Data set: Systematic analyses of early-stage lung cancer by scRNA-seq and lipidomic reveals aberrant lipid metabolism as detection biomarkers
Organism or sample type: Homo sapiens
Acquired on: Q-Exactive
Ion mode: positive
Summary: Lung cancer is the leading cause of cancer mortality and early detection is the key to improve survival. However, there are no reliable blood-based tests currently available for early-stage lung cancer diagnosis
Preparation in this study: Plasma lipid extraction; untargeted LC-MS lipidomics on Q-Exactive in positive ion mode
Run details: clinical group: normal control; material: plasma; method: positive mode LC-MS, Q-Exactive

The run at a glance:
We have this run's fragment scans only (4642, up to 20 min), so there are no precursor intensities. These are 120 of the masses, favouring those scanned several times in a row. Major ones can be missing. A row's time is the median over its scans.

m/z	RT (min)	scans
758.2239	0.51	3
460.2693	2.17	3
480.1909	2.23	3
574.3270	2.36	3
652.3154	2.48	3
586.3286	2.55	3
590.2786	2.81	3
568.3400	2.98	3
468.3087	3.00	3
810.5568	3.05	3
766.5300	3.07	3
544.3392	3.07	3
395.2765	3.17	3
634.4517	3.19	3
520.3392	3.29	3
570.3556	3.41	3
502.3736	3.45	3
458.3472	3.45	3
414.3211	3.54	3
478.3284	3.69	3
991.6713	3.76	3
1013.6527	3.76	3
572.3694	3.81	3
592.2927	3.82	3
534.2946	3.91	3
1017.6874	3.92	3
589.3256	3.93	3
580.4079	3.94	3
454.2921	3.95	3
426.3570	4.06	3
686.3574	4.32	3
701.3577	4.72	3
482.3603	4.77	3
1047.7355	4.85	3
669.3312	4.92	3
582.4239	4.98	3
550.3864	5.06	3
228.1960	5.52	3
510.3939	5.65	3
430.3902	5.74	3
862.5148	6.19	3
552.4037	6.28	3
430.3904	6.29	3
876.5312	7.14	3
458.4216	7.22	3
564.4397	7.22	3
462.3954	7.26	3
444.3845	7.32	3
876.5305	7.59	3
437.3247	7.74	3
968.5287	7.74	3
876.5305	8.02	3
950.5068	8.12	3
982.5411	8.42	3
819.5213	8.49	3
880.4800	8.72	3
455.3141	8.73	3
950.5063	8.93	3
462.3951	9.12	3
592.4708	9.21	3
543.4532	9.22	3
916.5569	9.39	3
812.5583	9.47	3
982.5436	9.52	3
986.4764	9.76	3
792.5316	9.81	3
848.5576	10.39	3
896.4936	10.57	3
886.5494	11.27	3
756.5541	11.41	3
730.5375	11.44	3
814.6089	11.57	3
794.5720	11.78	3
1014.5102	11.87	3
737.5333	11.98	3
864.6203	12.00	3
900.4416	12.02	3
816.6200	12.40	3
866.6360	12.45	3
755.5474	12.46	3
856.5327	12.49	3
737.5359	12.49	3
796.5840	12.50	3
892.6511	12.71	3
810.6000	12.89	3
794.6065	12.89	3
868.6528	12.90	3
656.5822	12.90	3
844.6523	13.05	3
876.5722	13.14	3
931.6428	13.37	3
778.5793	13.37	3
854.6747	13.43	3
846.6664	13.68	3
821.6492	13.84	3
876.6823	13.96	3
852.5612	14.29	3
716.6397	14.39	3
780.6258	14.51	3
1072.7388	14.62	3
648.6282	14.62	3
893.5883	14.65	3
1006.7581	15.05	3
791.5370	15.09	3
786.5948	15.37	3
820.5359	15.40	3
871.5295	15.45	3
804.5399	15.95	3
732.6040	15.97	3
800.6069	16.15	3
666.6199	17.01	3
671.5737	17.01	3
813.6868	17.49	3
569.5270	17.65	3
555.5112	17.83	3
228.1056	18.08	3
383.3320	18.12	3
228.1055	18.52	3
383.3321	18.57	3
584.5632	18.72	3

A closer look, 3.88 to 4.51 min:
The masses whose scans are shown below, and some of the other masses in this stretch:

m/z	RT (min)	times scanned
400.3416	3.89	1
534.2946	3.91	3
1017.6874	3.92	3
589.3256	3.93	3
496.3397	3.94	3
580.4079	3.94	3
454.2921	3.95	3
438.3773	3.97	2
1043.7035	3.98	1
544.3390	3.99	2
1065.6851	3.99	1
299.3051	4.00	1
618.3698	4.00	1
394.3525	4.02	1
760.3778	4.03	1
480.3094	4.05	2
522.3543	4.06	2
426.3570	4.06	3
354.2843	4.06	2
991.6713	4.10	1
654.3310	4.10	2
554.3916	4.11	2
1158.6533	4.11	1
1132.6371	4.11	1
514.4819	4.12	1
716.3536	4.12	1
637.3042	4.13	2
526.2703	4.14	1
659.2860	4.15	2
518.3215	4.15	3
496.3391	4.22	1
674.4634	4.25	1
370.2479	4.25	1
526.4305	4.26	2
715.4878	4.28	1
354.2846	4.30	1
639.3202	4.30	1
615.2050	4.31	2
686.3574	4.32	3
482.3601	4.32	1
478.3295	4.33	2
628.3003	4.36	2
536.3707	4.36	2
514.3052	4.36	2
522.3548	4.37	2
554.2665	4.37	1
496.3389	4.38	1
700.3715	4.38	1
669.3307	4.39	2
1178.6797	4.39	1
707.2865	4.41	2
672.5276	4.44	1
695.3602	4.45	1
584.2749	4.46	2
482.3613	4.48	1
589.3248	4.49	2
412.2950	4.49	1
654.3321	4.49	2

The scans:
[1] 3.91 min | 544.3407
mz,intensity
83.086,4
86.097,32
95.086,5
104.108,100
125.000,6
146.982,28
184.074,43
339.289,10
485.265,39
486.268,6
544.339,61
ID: [M+Na]+ of C26H52NO7P. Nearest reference: LPC 18:1; the fit is partial.
Fragment ions:
- 544.339 C26H52NNaO7P+ (precursor)
- 146.982 C2H5NaO4P+
- 104.108 C5H14NO+
- 95.086 C7H11+
- 86.097 C5H12N+
- 83.086 C6H11+

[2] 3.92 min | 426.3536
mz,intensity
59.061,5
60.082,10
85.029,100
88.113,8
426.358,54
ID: Ion formula C25H48NO4+; adduct and structure open. Estimated probability 1.00. Likely class: Fatty Acyls.
Fragment ions:
- 426.358 C25H48NO4+ (precursor)
- 88.113 C5H14N+
- 85.029 C4H5O2+
- 60.082 C3H10N+

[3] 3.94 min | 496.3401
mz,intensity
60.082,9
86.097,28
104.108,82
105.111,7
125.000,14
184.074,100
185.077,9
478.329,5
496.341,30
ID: lysophosphatidylcholine; LPC 16:0; C24H50NO7P; [M+H]+.
Fragment ions:
- 496.341 C24H51NO7P+ (precursor)
- 478.329 C24H49NO6P+ loss of H2O
- 184.074 C5H15NO4P+
- 125.000 C2H6O4P+
- 104.108 C5H14NO+
- 86.097 C5H12N+
- 60.082 C3H10N+

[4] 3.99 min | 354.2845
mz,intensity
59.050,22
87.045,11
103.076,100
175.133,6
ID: C17H40NO6+; most likely C17H36O6 as [M+NH4]+. No structure assigned. Estimated probability 0.95. Likely class: Organooxygen compounds.
Fragment ions:
- 175.133 C9H19O3+
- 103.076 C5H11O2+
- 87.045 C4H7O2+
- 59.050 C3H7O+
Ranked candidates for C17H36O6 [M+NH4]+:
- 0.42 CCCCOCCOCCOCOCCOCCOCCCC
- 0.58 none of these

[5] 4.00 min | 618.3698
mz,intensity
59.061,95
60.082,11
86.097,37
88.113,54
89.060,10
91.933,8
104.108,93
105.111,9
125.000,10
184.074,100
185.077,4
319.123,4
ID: Fragments with one fitting formula: 104.108 C5H14NO+, 89.060 C4H9O2+, 88.113 C5H14N+, 86.097 C5H12N+, 60.082 C3H10N+, 59.061 C2H7N2+. No confident formula. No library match.

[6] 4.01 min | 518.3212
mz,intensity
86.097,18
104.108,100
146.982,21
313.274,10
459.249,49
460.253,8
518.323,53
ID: LPC 16:0, C24H50NO7P, [M+Na]+ (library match).
Fragment ions:
- 518.323 C24H50NNaO7P+ (precursor)
- 459.249 C21H41NaO7P+ loss of C3H9N
- 313.274 C19H37O3+
- 146.982 C2H5NaO4P+
- 104.108 C5H14NO+
- 86.097 C5H12N+

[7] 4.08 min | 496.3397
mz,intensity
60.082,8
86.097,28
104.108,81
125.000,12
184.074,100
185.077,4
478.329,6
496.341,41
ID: Level 3: LPC 16:0 | C24H50NO7P | [M+H]+.
Fragment ions:
- 496.341 C24H51NO7P+ (precursor)
- 478.329 C24H49NO6P+ loss of H2O
- 184.074 C5H15NO4P+
- 125.000 C2H6O4P+
- 104.108 C5H14NO+
- 86.097 C5H12N+
- 60.082 C3H10N+

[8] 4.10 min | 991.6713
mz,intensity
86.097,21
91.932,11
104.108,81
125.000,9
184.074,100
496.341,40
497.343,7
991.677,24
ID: Ion formula C48H101N2O14P2+; adduct and structure open. Estimated probability 0.98. Likely class: Glycerophospholipids.
Fragment ions:
- 991.677 C48H101N2O14P2+ (precursor)
- 184.074 C5H15NO4P+
- 125.000 C2H6O4P+
- 104.108 C5H14NO+
- 86.097 C5H12N+

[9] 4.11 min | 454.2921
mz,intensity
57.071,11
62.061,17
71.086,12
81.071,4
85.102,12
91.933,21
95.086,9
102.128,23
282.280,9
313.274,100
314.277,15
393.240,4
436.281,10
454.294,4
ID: Level 3: LPE 16:0 | C21H44NO7P | [M+H]+.
Fragment ions:
- 454.294 C21H45NO7P+ (precursor)
- 436.281 C21H43NO6P+ loss of H2O
- 393.240 C19H38O6P+ loss of C2H7NO
- 313.274 C19H37O3+
- 282.280 C18H36NO+
- 102.128 C6H16N+
- 95.086 C7H11+
- 85.102 C6H13+
- 81.071 C6H9+
- 71.086 C5H11+
- 62.061 C2H8NO+
- 57.071 C4H9+

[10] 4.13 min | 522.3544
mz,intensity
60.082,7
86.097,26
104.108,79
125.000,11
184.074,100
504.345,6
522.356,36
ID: This mass peaks at the same time as that of scan 1, and the two masses fit one molecule, C26H52NO7P, as [M+Na]+ there and [M+H]+ here. Fragments are those of a lysophosphatidylcholine. Mass fits LPC 18:1, C26H52NO7P, as [M+H]+.
Fragment ions:
- 522.356 C26H53NO7P+ (precursor)
- 504.345 C26H51NO6P+ loss of H2O
- 184.074 C5H15NO4P+
- 125.000 C2H6O4P+
- 104.108 C5H14NO+
- 86.097 C5H12N+
- 60.082 C3H10N+

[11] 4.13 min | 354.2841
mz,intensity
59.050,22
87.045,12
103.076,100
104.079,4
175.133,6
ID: C17H40NO6+; most likely C17H36O6 as [M+NH4]+. No structure assigned. Estimated probability 0.95. Likely class: Organooxygen compounds.
Fragment ions:
- 175.133 C9H19O3+
- 103.076 C5H11O2+
- 87.045 C4H7O2+
- 59.050 C3H7O+
Ranked candidates for C17H36O6 [M+NH4]+:
- 0.42 CCCCOCCOCCOCOCCOCCOCCCC
- 0.58 none of these

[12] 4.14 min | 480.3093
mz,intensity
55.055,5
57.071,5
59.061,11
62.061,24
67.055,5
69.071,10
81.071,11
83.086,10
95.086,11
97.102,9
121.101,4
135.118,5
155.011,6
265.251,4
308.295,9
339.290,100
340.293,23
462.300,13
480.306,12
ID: Level 3: LPE 18:1 | C23H46NO7P | [M+H]+.
Fragment ions:
- 480.306 C23H47NO7P+ (precursor)
- 462.300 C23H45NO6P+ loss of H2O
- 339.290 C21H39O3+
- 308.295 C20H38NO+
- 155.011 C3H8O5P+
- 135.118 C10H15+
- 121.101 C9H13+
- 97.102 C7H13+
- 95.086 C7H11+
- 83.086 C6H11+
- 81.071 C6H9+
- 69.071 C5H9+
- 67.055 C5H7+
- 62.061 C2H8NO+
- 57.071 C4H9+
- 55.055 C4H7+

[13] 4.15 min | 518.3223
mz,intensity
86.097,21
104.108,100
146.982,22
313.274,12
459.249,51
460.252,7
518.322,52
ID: LPC 16:0, C24H50NO7P, [M+Na]+ (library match). (lysophosphatidylcholine).
Fragment ions:
- 518.322 C24H50NNaO7P+ (precursor)
- 459.249 C21H41NaO7P+ loss of C3H9N
- 313.274 C19H37O3+
- 146.982 C2H5NaO4P+
- 104.108 C5H14NO+
- 86.097 C5H12N+

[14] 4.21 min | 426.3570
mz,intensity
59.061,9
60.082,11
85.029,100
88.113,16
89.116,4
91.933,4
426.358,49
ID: Lipid: CAR 18:1 (C25H47NO4, [M+H]+).
Fragment ions:
- 426.358 C25H48NO4+ (precursor)
- 88.113 C5H14N+
- 85.029 C4H5O2+
- 60.082 C3H10N+

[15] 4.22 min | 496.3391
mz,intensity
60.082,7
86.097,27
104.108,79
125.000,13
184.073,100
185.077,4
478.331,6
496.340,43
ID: Lipid: LPC 16:0 (C24H50NO7P, [M+H]+).
Fragment ions:
- 496.340 C24H51NO7P+ (precursor)
- 478.331 C24H49NO6P+ loss of H2O
- 184.073 C5H15NO4P+
- 125.000 C2H6O4P+
- 104.108 C5H14NO+
- 86.097 C5H12N+
- 60.082 C3H10N+

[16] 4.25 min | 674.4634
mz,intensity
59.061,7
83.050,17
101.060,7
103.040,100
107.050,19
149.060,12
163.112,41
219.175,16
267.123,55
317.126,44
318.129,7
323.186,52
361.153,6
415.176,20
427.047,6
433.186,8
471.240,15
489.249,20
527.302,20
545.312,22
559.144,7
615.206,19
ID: C39H64NO8+; most likely C39H60O8 as [M+NH4]+. No structure assigned. Estimated probability 0.94.
Fragment ions:
- 545.312 C31H45O8+
- 489.249 C27H37O8+
- 433.186 C23H29O8+
- 323.186 C18H27O5+
- 317.126 C14H21O8+
- 267.123 C14H19O5+
- 219.175 C15H23O+
- 163.112 C11H15O+
- 149.060 C9H9O2+
- 107.050 C7H7O+
- 103.040 C4H7O3+
- 101.060 C5H9O2+
- 83.050 C5H7O+
Ranked candidates for C39H60O8 [M+NH4]+:
- 0.48 CC(C)(C)c1cc(CCC(=O)OCC(CO)(CO)COC(=O)CCc2cc(C(C)(C)C)c(O)c(C(C)(C)C)c2)cc(C(C)(C)C)c1O
- 0.52 none of these

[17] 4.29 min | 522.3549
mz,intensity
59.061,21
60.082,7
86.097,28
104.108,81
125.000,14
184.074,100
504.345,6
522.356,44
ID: Lipid: LPC 18:1 (C26H52NO7P, [M+H]+).
Fragment ions:
- 522.356 C26H53NO7P+ (precursor)
- 504.345 C26H51NO6P+ loss of H2O
- 184.074 C5H15NO4P+
- 125.000 C2H6O4P+
- 104.108 C5H14NO+
- 86.097 C5H12N+
- 60.082 C3H10N+

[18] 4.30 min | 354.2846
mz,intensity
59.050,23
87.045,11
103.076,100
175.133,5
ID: C17H40NO6+; most likely C17H36O6 as [M+NH4]+. No structure assigned. Estimated probability 0.95. Likely class: Organooxygen compounds.
Fragment ions:
- 175.133 C9H19O3+
- 103.076 C5H11O2+
- 87.045 C4H7O2+
- 59.050 C3H7O+
Ranked candidates for C17H36O6 [M+NH4]+:
- 0.42 CCCCOCCOCCOCOCCOCCOCCCC
- 0.58 none of these

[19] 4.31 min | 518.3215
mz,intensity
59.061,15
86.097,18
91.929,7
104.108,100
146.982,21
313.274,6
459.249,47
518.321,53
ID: [M+Na]+ of LPC 16:0, C24H50NO7P; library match, given at the level the spectrum supports. (lysophosphatidylcholine).
Fragment ions:
- 518.321 C24H50NNaO7P+ (precursor)
- 459.249 C21H41NaO7P+ loss of C3H9N
- 313.274 C19H37O3+
- 146.982 C2H5NaO4P+
- 104.108 C5H14NO+
- 86.097 C5H12N+

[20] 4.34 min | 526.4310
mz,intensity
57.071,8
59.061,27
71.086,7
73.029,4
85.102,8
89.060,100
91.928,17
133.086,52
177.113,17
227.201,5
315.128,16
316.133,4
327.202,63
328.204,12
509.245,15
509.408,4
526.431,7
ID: C27H60NO8+; most likely C27H56O8 as [M+NH4]+. No structure assigned. Estimated probability 0.98. Likely class: Organooxygen compounds.
Fragment ions:
- 526.431 C27H60NO8+ (precursor)
- 509.408 C27H57O8+ loss of NH3
- 327.202 C14H31O8+
- 227.201 C14H27O2+
- 85.102 C6H13+
- 73.029 C3H5O2+
- 71.086 C5H11+
- 57.071 C4H9+
Ranked candidates for C27H56O8 [M+NH4]+:
- 0.14 CCCCCCCCCCCCCOCCOCCOCCOCCOCCOCCOCCO
- 0.05 CCCCCCCCCCCC(C)OCCOCCOCCOCCOCCOCCOCCO (in silico)
- 0.81 none of these

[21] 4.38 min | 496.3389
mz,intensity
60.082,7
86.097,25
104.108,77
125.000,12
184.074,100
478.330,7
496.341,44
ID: LPC 16:0, C24H50NO7P, [M+H]+; lysophosphatidylcholine by its class-specific fragments.
Fragment ions:
- 496.341 C24H51NO7P+ (precursor)
- 478.330 C24H49NO6P+ loss of H2O
- 184.074 C5H15NO4P+
- 125.000 C2H6O4P+
- 104.108 C5H14NO+
- 86.097 C5H12N+
- 60.082 C3H10N+

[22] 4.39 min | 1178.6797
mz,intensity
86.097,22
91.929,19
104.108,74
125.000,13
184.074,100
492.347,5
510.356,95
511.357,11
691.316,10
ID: Fragments with one fitting formula: 104.108 C5H14NO+, 86.097 C5H12N+. No confident formula. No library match.

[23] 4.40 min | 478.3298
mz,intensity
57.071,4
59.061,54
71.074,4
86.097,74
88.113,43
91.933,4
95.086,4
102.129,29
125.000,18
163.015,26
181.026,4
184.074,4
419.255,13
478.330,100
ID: [M+H-H2O]+ of LPC 16:0, C24H50NO7P. Estimated probability 0.91.
Fragment ions:
- 478.330 C24H49NO6P+ (precursor)
- 419.255 C21H40O6P+ loss of C3H9N
- 184.074 C5H15NO4P+
- 181.026 C5H10O5P+
- 163.015 C5H8O4P+
- 125.000 C2H6O4P+
- 102.129 C6H16N+
- 95.086 C7H11+
- 88.113 C5H14N+
- 86.097 C5H12N+
- 57.071 C4H9+

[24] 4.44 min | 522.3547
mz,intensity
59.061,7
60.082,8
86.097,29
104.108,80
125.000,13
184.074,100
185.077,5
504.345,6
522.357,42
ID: [M+H]+ of LPC 18:1, C26H52NO7P (rule-based lipid annotation).
Fragment ions:
- 522.357 C26H53NO7P+ (precursor)
- 504.345 C26H51NO6P+ loss of H2O
- 184.074 C5H15NO4P+
- 125.000 C2H6O4P+
- 104.108 C5H14NO+
- 86.097 C5H12N+
- 60.082 C3H10N+

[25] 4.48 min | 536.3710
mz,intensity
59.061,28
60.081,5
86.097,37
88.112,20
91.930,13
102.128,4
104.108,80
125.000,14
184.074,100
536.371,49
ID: lysophosphatidylcholine; LPC 19:1; C27H54NO7P; [M+H]+.
Fragment ions:
- 536.371 C27H55NO7P+ (precursor)
- 184.074 C5H15NO4P+
- 125.000 C2H6O4P+
- 104.108 C5H14NO+
- 102.128 C6H16N+
- 88.112 C5H14N+
- 86.097 C5H12N+
- 60.081 C3H10N+

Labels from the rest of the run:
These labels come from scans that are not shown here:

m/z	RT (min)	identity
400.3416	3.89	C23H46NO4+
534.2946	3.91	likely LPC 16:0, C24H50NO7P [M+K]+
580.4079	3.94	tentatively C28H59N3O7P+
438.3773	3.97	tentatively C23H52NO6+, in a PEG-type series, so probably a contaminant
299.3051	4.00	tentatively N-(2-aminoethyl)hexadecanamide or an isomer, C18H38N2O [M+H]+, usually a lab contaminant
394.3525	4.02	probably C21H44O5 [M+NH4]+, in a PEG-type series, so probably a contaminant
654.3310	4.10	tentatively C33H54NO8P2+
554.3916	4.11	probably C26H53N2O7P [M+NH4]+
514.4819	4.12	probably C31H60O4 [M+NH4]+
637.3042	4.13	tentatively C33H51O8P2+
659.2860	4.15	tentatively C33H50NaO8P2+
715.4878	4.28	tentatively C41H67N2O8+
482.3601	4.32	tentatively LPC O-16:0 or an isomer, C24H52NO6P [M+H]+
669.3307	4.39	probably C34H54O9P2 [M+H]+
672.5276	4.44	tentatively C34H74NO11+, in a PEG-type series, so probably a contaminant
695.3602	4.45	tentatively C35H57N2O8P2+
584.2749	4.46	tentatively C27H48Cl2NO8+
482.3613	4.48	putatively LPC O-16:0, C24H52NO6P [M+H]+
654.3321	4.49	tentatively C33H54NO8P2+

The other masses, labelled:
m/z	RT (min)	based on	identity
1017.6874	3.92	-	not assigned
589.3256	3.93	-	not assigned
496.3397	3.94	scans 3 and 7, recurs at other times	LPC 16:0, C24H50NO7P [M+H]+ (perhaps background, or a peak's tail)
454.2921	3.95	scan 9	LPE 16:0, C21H44NO7P [M+H]+
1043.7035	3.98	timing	probably [2M+H]+ of the molecule that gives 522.3543 (LPC 18:1)
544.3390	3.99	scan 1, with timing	probably [M+Na]+ of the molecule that gives 522.3543 (LPC 18:1)
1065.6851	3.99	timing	probably [2M+Na]+ of the molecule that gives 522.3543 (LPC 18:1)
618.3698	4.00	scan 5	not assigned
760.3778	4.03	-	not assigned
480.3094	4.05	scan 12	LPE 18:1, C23H46NO7P [M+H]+
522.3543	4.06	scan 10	LPC 18:1, C26H52NO7P [M+H]+
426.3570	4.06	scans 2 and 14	CAR 18:1, C25H47NO4 [M+H]+
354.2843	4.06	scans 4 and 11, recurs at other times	probably C17H36O6 [M+NH4]+ (perhaps background, or a peak's tail)
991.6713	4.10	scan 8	C48H101N2O14P2+
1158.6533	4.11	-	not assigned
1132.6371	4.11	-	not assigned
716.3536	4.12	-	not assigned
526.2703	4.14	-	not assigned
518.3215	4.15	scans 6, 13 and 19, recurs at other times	putatively LPC 16:0, C24H50NO7P [M+Na]+ (perhaps background, or a peak's tail)
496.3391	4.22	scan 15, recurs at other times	LPC 16:0, C24H50NO7P [M+H]+ (perhaps background, or a peak's tail)
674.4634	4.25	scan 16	probably C39H60O8 [M+NH4]+
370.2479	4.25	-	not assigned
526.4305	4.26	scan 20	probably C27H56O8 [M+NH4]+, in a PEG-type series, so probably a contaminant
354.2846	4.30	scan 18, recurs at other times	probably C17H36O6 [M+NH4]+ (perhaps background, or a peak's tail)
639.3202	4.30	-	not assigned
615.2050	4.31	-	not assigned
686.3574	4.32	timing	probably [M+NH4]+ of the molecule that gives 669.3307 (C34H54O9P2)
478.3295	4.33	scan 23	LPC 16:0, C24H50NO7P [M+H-H2O]+
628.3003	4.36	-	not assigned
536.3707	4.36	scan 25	LPC 19:1, C27H54NO7P [M+H]+
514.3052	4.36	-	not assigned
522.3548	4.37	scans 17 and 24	LPC 18:1, C26H52NO7P [M+H]+
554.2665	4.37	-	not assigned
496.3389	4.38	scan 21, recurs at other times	LPC 16:0, C24H50NO7P [M+H]+ (perhaps background, or a peak's tail)
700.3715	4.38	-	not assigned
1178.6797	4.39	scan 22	not assigned
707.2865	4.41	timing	probably [M+K]+ of the molecule that gives 669.3307 (C34H54O9P2)
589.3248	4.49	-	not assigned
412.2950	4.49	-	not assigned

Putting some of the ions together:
- At 4.06 min, 4 masses probably come from one molecule, LPC 18:1 (C26H52NO7P): 522.3543 [M+H]+, 544.3390 [M+Na]+, 1043.7035 [2M+H]+ and 1065.6851 [2M+Na]+.
- At 4.39 min, 3 masses probably come from one molecule, C34H54O9P2: 669.3307 [M+H]+, 686.3574 [M+NH4]+ and 707.2865 [M+K]+.